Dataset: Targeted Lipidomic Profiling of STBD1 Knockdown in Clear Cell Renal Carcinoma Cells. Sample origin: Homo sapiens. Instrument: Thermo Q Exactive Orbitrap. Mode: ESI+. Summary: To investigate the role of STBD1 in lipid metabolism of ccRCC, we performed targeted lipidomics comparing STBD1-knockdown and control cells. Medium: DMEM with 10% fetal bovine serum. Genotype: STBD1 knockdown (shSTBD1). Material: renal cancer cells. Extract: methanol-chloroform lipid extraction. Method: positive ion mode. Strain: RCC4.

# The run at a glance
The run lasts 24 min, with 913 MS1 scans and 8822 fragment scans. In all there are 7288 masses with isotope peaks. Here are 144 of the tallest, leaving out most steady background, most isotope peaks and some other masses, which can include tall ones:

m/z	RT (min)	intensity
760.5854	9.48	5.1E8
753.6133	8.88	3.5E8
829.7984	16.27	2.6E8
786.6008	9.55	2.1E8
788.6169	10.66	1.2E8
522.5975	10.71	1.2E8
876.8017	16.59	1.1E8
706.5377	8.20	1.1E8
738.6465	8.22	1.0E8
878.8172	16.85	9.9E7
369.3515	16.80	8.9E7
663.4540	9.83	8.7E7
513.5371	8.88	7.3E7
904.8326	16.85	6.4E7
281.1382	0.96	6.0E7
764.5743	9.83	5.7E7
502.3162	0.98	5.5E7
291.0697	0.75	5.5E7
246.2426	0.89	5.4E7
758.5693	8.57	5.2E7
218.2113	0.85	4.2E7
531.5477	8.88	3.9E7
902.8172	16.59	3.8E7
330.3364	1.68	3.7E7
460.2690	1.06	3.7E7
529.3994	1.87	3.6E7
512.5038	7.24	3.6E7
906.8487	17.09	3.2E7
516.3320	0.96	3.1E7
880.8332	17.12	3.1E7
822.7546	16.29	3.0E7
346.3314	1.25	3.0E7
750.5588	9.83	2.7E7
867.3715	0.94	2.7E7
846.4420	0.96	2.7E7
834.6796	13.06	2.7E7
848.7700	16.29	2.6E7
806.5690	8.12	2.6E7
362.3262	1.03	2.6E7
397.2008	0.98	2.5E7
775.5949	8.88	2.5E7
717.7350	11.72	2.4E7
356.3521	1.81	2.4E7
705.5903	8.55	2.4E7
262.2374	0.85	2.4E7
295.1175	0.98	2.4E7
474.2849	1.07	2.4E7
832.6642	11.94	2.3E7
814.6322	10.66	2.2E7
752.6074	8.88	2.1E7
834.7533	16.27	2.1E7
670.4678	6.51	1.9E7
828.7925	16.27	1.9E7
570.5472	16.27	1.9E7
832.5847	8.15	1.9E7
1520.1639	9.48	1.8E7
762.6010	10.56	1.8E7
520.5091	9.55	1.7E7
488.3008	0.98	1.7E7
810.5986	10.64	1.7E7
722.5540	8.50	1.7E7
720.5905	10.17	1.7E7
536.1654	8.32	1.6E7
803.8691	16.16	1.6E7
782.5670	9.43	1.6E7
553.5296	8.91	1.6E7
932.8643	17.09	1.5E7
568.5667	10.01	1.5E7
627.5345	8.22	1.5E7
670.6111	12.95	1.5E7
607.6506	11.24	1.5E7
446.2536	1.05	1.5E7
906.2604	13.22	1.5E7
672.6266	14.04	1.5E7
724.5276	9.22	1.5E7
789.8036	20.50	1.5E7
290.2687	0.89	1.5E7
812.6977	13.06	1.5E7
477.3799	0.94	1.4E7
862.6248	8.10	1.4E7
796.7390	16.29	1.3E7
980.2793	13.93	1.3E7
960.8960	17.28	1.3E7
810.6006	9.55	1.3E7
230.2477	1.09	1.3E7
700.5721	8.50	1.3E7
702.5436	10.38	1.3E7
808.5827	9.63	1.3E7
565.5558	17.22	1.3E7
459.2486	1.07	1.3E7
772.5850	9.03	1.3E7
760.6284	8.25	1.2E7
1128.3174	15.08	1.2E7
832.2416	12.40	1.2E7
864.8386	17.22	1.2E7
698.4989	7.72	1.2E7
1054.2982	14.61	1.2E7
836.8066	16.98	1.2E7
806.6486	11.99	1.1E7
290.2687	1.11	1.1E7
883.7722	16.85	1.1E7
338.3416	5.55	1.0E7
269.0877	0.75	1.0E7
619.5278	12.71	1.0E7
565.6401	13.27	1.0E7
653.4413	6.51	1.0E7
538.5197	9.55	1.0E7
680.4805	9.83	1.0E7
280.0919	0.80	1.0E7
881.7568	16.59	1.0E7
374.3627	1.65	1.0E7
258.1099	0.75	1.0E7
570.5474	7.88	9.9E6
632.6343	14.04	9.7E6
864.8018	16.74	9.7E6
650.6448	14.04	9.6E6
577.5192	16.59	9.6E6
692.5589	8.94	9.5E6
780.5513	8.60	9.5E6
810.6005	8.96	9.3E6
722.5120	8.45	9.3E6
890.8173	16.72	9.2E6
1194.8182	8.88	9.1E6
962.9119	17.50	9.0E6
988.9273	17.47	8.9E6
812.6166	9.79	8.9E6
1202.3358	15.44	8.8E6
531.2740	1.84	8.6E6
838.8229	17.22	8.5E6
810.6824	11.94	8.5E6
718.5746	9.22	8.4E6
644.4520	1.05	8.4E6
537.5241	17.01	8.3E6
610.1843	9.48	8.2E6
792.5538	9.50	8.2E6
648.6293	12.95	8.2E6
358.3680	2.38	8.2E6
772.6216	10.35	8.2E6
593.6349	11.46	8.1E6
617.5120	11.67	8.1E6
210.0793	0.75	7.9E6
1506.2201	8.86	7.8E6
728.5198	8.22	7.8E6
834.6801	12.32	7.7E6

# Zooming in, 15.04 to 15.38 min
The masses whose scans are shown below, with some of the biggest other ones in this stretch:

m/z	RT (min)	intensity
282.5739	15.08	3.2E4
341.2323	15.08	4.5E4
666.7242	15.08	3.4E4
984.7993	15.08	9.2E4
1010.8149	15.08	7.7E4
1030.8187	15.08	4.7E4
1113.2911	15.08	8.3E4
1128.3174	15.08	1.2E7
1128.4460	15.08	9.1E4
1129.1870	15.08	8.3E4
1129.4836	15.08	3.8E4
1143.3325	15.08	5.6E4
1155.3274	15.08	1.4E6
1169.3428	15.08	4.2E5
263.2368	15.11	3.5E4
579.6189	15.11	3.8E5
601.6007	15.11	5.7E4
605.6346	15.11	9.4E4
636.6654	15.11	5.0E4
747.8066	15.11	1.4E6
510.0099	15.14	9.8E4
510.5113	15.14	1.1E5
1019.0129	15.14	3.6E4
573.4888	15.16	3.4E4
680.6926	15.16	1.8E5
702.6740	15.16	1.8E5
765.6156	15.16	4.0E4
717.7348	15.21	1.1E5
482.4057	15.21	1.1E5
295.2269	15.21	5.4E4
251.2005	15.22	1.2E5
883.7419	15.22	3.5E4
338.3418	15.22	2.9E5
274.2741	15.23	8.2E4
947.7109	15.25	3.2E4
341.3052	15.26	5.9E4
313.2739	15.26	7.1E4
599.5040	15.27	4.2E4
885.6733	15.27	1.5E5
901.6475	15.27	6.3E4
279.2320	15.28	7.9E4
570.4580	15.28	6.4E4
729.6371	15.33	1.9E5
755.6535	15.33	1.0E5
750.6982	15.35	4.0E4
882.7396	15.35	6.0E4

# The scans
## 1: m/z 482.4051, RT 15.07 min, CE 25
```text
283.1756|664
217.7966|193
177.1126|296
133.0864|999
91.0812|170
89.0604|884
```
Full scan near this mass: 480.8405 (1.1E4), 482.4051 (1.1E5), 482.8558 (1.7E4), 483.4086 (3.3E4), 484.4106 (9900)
Ion C25H56NO7+, likely [M+NH4]+ of C25H52O7; structure open. Confidence 0.92. Class: Organooxygen compounds.
Ranked candidates for C25H52O7 [M+NH4]+: CCCCCCCCCCCCCOCCOCCOCCOCCOCCOCCO (0.28); CCCCCCCCCCCC(C)OCCOCCOCCOCCOCCOCCO (in silico) (0.06); other (0.66)
Assigned peaks: 283.1756 C12H27O7+

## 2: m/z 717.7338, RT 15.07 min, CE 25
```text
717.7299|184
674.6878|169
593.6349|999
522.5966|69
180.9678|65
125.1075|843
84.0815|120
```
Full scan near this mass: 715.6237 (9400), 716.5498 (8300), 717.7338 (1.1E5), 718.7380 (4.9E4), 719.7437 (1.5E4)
Small ions: 125.1075 C7H13N2+, 84.0815 C5H10N+.

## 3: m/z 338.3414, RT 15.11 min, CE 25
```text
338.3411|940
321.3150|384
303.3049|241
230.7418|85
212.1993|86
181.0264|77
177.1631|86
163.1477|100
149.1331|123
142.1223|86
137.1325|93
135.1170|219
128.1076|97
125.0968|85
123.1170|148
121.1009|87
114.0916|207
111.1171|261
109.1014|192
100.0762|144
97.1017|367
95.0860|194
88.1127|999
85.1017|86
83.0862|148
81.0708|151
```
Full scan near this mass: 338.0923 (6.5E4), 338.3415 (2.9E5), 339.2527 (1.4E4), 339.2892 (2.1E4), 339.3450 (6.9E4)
Neutral losses: H2O + NH3 to 303.3049. Small ions: 135.1170 C10H15+, 128.1076 C7H14NO+, 125.0968 C8H13O+, 123.1170 C9H15+, 114.0916 C6H12NO+, 111.1171 C8H15+, 109.1014 C8H13+, 100.0762 C5H10NO+, 97.1017 C7H13+, 95.0860 C7H11+, 88.1127 C5H14N+, 85.1017 C6H13+, 83.0862 C6H11+, 81.0708 C6H9+.

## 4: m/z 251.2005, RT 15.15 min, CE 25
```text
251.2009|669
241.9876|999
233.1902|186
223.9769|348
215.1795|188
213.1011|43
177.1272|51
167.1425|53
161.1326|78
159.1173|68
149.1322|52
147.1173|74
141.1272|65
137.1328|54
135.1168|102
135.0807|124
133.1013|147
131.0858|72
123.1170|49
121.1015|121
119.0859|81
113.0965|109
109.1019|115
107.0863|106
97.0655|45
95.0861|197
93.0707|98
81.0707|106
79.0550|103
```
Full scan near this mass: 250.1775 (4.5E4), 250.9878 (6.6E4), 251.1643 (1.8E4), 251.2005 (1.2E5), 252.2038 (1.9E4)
Composition C16H27O2+; not identified further. Confidence 0.91.
Assigned peaks: 79.0550 C6H7+; 81.0707 C6H9+; 93.0707 C7H9+; 95.0861 C7H11+; 97.0655 C6H9O+; 107.0863 C8H11+; 109.1019 C8H13+; 113.0965 C7H13O+; 119.0859 C9H11+; 121.1015 C9H13+; 123.1170 C9H15+; 131.0858 C10H11+; 133.1013 C10H13+; 135.0807 C9H11O+; 135.1168 C10H15+; 137.1328 C10H17+; 141.1272 C9H17O+; 147.1173 C11H15+; 149.1322 C11H17+; 161.1326 C12H17+ (loss of C4H10O2); 215.1795 C16H23+ (loss of 2 H2O); 233.1902 C16H25O+ (loss of H2O); 251.2009 C16H27O2+ (precursor)

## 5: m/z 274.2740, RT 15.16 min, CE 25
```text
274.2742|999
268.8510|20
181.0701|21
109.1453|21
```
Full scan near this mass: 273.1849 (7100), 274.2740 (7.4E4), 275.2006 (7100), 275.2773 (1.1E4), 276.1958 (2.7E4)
Tentative composition C16H36NO2+.

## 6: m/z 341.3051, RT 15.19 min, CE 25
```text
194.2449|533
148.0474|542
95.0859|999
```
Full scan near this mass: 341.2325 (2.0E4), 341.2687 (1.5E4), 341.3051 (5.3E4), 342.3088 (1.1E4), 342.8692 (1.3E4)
Tentative composition C21H41O3+.

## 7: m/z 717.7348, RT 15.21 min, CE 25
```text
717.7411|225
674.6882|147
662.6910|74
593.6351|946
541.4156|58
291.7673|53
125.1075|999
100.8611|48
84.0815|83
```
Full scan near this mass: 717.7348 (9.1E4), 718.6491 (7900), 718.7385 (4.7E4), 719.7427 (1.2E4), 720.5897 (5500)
Small ions: 125.1075 C7H13N2+, 84.0815 C5H10N+.

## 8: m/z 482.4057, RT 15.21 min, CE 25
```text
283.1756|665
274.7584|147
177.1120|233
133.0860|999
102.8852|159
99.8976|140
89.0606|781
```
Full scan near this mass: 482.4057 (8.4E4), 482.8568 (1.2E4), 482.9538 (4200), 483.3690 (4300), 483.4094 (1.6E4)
Ion C25H56NO7+, likely [M+NH4]+ of C25H52O7; structure open. Confidence 0.92. Class: Organooxygen compounds.
Ranked candidates for C25H52O7 [M+NH4]+: CCCCCCCCCCCCCOCCOCCOCCOCCOCCOCCO (0.28); CCCCCCCCCCCC(C)OCCOCCOCCOCCOCCOCCO (in silico) (0.06); other (0.66)
Assigned peaks: 283.1756 C12H27O7+

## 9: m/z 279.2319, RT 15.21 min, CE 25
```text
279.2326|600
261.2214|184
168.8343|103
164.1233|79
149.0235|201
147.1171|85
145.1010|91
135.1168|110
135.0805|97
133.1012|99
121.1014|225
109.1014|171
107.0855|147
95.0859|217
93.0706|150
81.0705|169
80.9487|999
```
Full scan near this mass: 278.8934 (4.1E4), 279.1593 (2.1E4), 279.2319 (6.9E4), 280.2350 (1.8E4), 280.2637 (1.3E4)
Composition C18H31O2+; not identified further. The spectrum may be mixed.

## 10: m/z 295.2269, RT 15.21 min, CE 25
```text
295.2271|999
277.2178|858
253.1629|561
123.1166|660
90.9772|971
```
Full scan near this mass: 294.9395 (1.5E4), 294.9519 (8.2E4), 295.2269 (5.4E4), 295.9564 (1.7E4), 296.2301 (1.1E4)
Composition C18H31O3+; not identified further. The spectrum may be mixed.

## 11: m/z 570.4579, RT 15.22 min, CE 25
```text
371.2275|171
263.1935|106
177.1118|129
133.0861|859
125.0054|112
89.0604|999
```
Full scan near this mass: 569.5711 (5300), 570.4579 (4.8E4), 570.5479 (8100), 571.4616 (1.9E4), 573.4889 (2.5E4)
Ion C29H64NO9+, likely [M+NH4]+ of C29H60O9; structure open. Confidence 0.95.
Ranked candidates for C29H60O9 [M+NH4]+: CCCCCCCCCCCC(C)OCCOCCOCCOCCOCCOCCOCCOCCO (0.26); CCCCCCCCCCCCCOCCOCCOCCOCCOCCOCCOCCOCCO (0.14); CCCCCCCCCCC(CC)OCCOCCOCCOCCOCCOCCOCCOCCO (in silico) (0.04); CCCCCCC(CCCCCC)OCCOCCOCCOCCOCCOCCOCCOCCO (in silico) (0.03); other (0.53)
Assigned peaks: 89.0604 C4H9O2+; 133.0861 C6H13O3+

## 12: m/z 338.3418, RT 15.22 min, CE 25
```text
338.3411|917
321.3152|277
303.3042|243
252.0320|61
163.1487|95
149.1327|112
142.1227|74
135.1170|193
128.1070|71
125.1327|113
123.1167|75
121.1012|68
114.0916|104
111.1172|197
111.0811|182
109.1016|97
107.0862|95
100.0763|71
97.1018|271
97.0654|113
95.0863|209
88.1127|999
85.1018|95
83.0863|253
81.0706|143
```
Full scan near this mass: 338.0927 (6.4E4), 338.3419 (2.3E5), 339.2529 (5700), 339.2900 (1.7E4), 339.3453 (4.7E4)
Formula C22H43NO ([M+H]+), rings plus double bonds: 2. No structure assigned.
Assigned peaks: 81.0706 C6H9+; 83.0863 C6H11+; 85.1018 C6H13+; 88.1127 C5H14N+; 95.0863 C7H11+; 97.0654 C6H9O+; 97.1018 C7H13+; 100.0763 C5H10NO+; 107.0862 C8H11+; 109.1016 C8H13+; 111.0811 C7H11O+; 111.1172 C8H15+; 114.0916 C6H12NO+; 121.1012 C9H13+; 123.1167 C9H15+; 125.1327 C9H17+; 128.1070 C7H14NO+; 135.1170 C10H15+; 142.1227 C8H16NO+; 149.1327 C11H17+; 163.1487 C12H19+; 338.3411 C22H44NO+ (precursor)

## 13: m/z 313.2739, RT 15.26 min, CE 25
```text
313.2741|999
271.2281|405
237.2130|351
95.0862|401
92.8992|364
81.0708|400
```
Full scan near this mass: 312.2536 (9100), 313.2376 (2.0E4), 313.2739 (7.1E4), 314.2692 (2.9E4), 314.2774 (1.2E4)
Composition C19H37O3+; not identified further. Confidence 0.92.
Assigned peaks: 81.0708 C6H9+; 95.0862 C7H11+; 271.2281 C16H31O3+ (loss of C3H6); 313.2741 C19H37O3+ (precursor)

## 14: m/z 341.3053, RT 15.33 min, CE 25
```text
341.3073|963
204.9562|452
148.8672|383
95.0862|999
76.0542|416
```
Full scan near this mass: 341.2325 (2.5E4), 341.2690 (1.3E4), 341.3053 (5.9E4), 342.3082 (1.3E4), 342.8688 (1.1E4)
Tentative composition C21H41O3+.

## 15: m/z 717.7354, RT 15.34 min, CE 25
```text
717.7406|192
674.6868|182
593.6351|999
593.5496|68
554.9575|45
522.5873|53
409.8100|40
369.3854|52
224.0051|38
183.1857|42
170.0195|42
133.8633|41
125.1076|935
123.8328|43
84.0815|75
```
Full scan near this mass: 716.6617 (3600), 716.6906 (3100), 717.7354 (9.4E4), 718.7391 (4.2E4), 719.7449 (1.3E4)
Small ions: 125.1076 C7H13N2+, 84.0815 C5H10N+.

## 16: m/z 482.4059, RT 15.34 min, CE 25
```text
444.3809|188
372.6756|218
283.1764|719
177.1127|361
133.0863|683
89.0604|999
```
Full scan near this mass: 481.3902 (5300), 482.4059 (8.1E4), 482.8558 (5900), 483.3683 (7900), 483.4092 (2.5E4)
Ion C25H56NO7+, likely [M+NH4]+ of C25H52O7; structure open. Confidence 0.92. Class: Organooxygen compounds.
Ranked candidates for C25H52O7 [M+NH4]+: CCCCCCCCCCCCCOCCOCCOCCOCCOCCOCCO (0.28); CCCCCCCCCCCC(C)OCCOCCOCCOCCOCCOCCO (in silico) (0.06); other (0.66)
Assigned peaks: 283.1764 C12H27O7+

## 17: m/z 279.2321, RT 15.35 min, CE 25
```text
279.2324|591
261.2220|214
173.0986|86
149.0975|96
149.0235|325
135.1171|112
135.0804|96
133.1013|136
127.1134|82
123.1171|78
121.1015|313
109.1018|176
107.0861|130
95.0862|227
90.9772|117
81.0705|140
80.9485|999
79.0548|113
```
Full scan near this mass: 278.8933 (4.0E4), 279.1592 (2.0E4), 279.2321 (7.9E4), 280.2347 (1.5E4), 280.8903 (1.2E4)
Composition C18H31O2+; not identified further. Confidence 1.00. The spectrum may be mixed.
Assigned peaks: 79.0548 C6H7+; 81.0705 C6H9+; 95.0862 C7H11+; 107.0861 C8H11+; 109.1018 C8H13+; 121.1015 C9H13+; 123.1171 C9H15+; 133.1013 C10H13+; 135.0804 C9H11O+; 135.1171 C10H15+; 149.0975 C10H13O+; 261.2220 C18H29O+ (loss of H2O); 279.2324 C18H31O2+ (precursor)

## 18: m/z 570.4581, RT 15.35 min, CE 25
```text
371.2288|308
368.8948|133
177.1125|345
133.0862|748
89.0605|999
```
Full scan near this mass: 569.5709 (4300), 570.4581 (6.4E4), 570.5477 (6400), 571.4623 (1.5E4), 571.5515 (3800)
Ion C29H64NO9+, likely [M+NH4]+ of C29H60O9; structure open. Confidence 0.95. Class: Organooxygen compounds.
Ranked candidates for C29H60O9 [M+NH4]+: CCCCCCCCCCCC(C)OCCOCCOCCOCCOCCOCCOCCOCCO (0.26); CCCCCCCCCCCCCOCCOCCOCCOCCOCCOCCOCCOCCO (0.14); CCCCCCCCCCC(CC)OCCOCCOCCOCCOCCOCCOCCOCCO (in silico) (0.04); CCCCCCC(CCCCCC)OCCOCCOCCOCCOCCOCCOCCOCCO (in silico) (0.03); other (0.53)
Assigned peaks: 89.0605 C4H9O2+; 133.0862 C6H13O3+; 177.1125 C8H17O4+; 371.2288 C16H35O9+

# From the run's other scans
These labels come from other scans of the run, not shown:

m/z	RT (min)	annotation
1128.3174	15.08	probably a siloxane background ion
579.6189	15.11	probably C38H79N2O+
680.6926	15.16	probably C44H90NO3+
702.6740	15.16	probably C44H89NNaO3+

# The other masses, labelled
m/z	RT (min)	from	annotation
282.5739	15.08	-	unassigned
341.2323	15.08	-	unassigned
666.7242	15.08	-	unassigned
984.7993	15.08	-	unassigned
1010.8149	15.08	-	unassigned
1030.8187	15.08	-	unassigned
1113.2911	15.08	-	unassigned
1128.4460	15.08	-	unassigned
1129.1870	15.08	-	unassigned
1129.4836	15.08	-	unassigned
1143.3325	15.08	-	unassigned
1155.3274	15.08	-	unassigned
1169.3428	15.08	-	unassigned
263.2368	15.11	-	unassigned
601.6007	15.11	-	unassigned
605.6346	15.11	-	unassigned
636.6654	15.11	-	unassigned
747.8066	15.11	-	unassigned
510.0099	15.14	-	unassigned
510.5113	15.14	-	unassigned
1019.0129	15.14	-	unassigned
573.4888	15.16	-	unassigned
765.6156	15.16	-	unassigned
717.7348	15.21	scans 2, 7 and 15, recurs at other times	unassigned (perhaps background, or a peak's tail)
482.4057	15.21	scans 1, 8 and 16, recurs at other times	probably C25H52O7 [M+NH4]+ (perhaps background, or a peak's tail)
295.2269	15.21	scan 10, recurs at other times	probably C18H31O3+ (the spectrum may be mixed) (perhaps background, or a peak's tail)
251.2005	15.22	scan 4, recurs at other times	C16H27O2+ (perhaps background, or a peak's tail)
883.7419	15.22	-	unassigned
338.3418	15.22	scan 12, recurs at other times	probably C22H43NO [M+H]+ (perhaps background, or a peak's tail)
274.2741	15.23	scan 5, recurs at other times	tentatively C16H36NO2+ (perhaps background, or a peak's tail)
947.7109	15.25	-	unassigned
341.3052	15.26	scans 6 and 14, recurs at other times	tentatively C21H41O3+ (perhaps background, or a peak's tail)
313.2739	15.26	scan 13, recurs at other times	C19H37O3+ (perhaps background, or a peak's tail)
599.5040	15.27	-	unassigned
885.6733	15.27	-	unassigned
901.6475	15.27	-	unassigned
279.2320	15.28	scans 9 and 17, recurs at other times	probably C18H31O2+ (the spectrum may be mixed) (perhaps background, or a peak's tail)
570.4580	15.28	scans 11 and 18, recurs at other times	probably C29H60O9 [M+NH4]+ (perhaps background, or a peak's tail)
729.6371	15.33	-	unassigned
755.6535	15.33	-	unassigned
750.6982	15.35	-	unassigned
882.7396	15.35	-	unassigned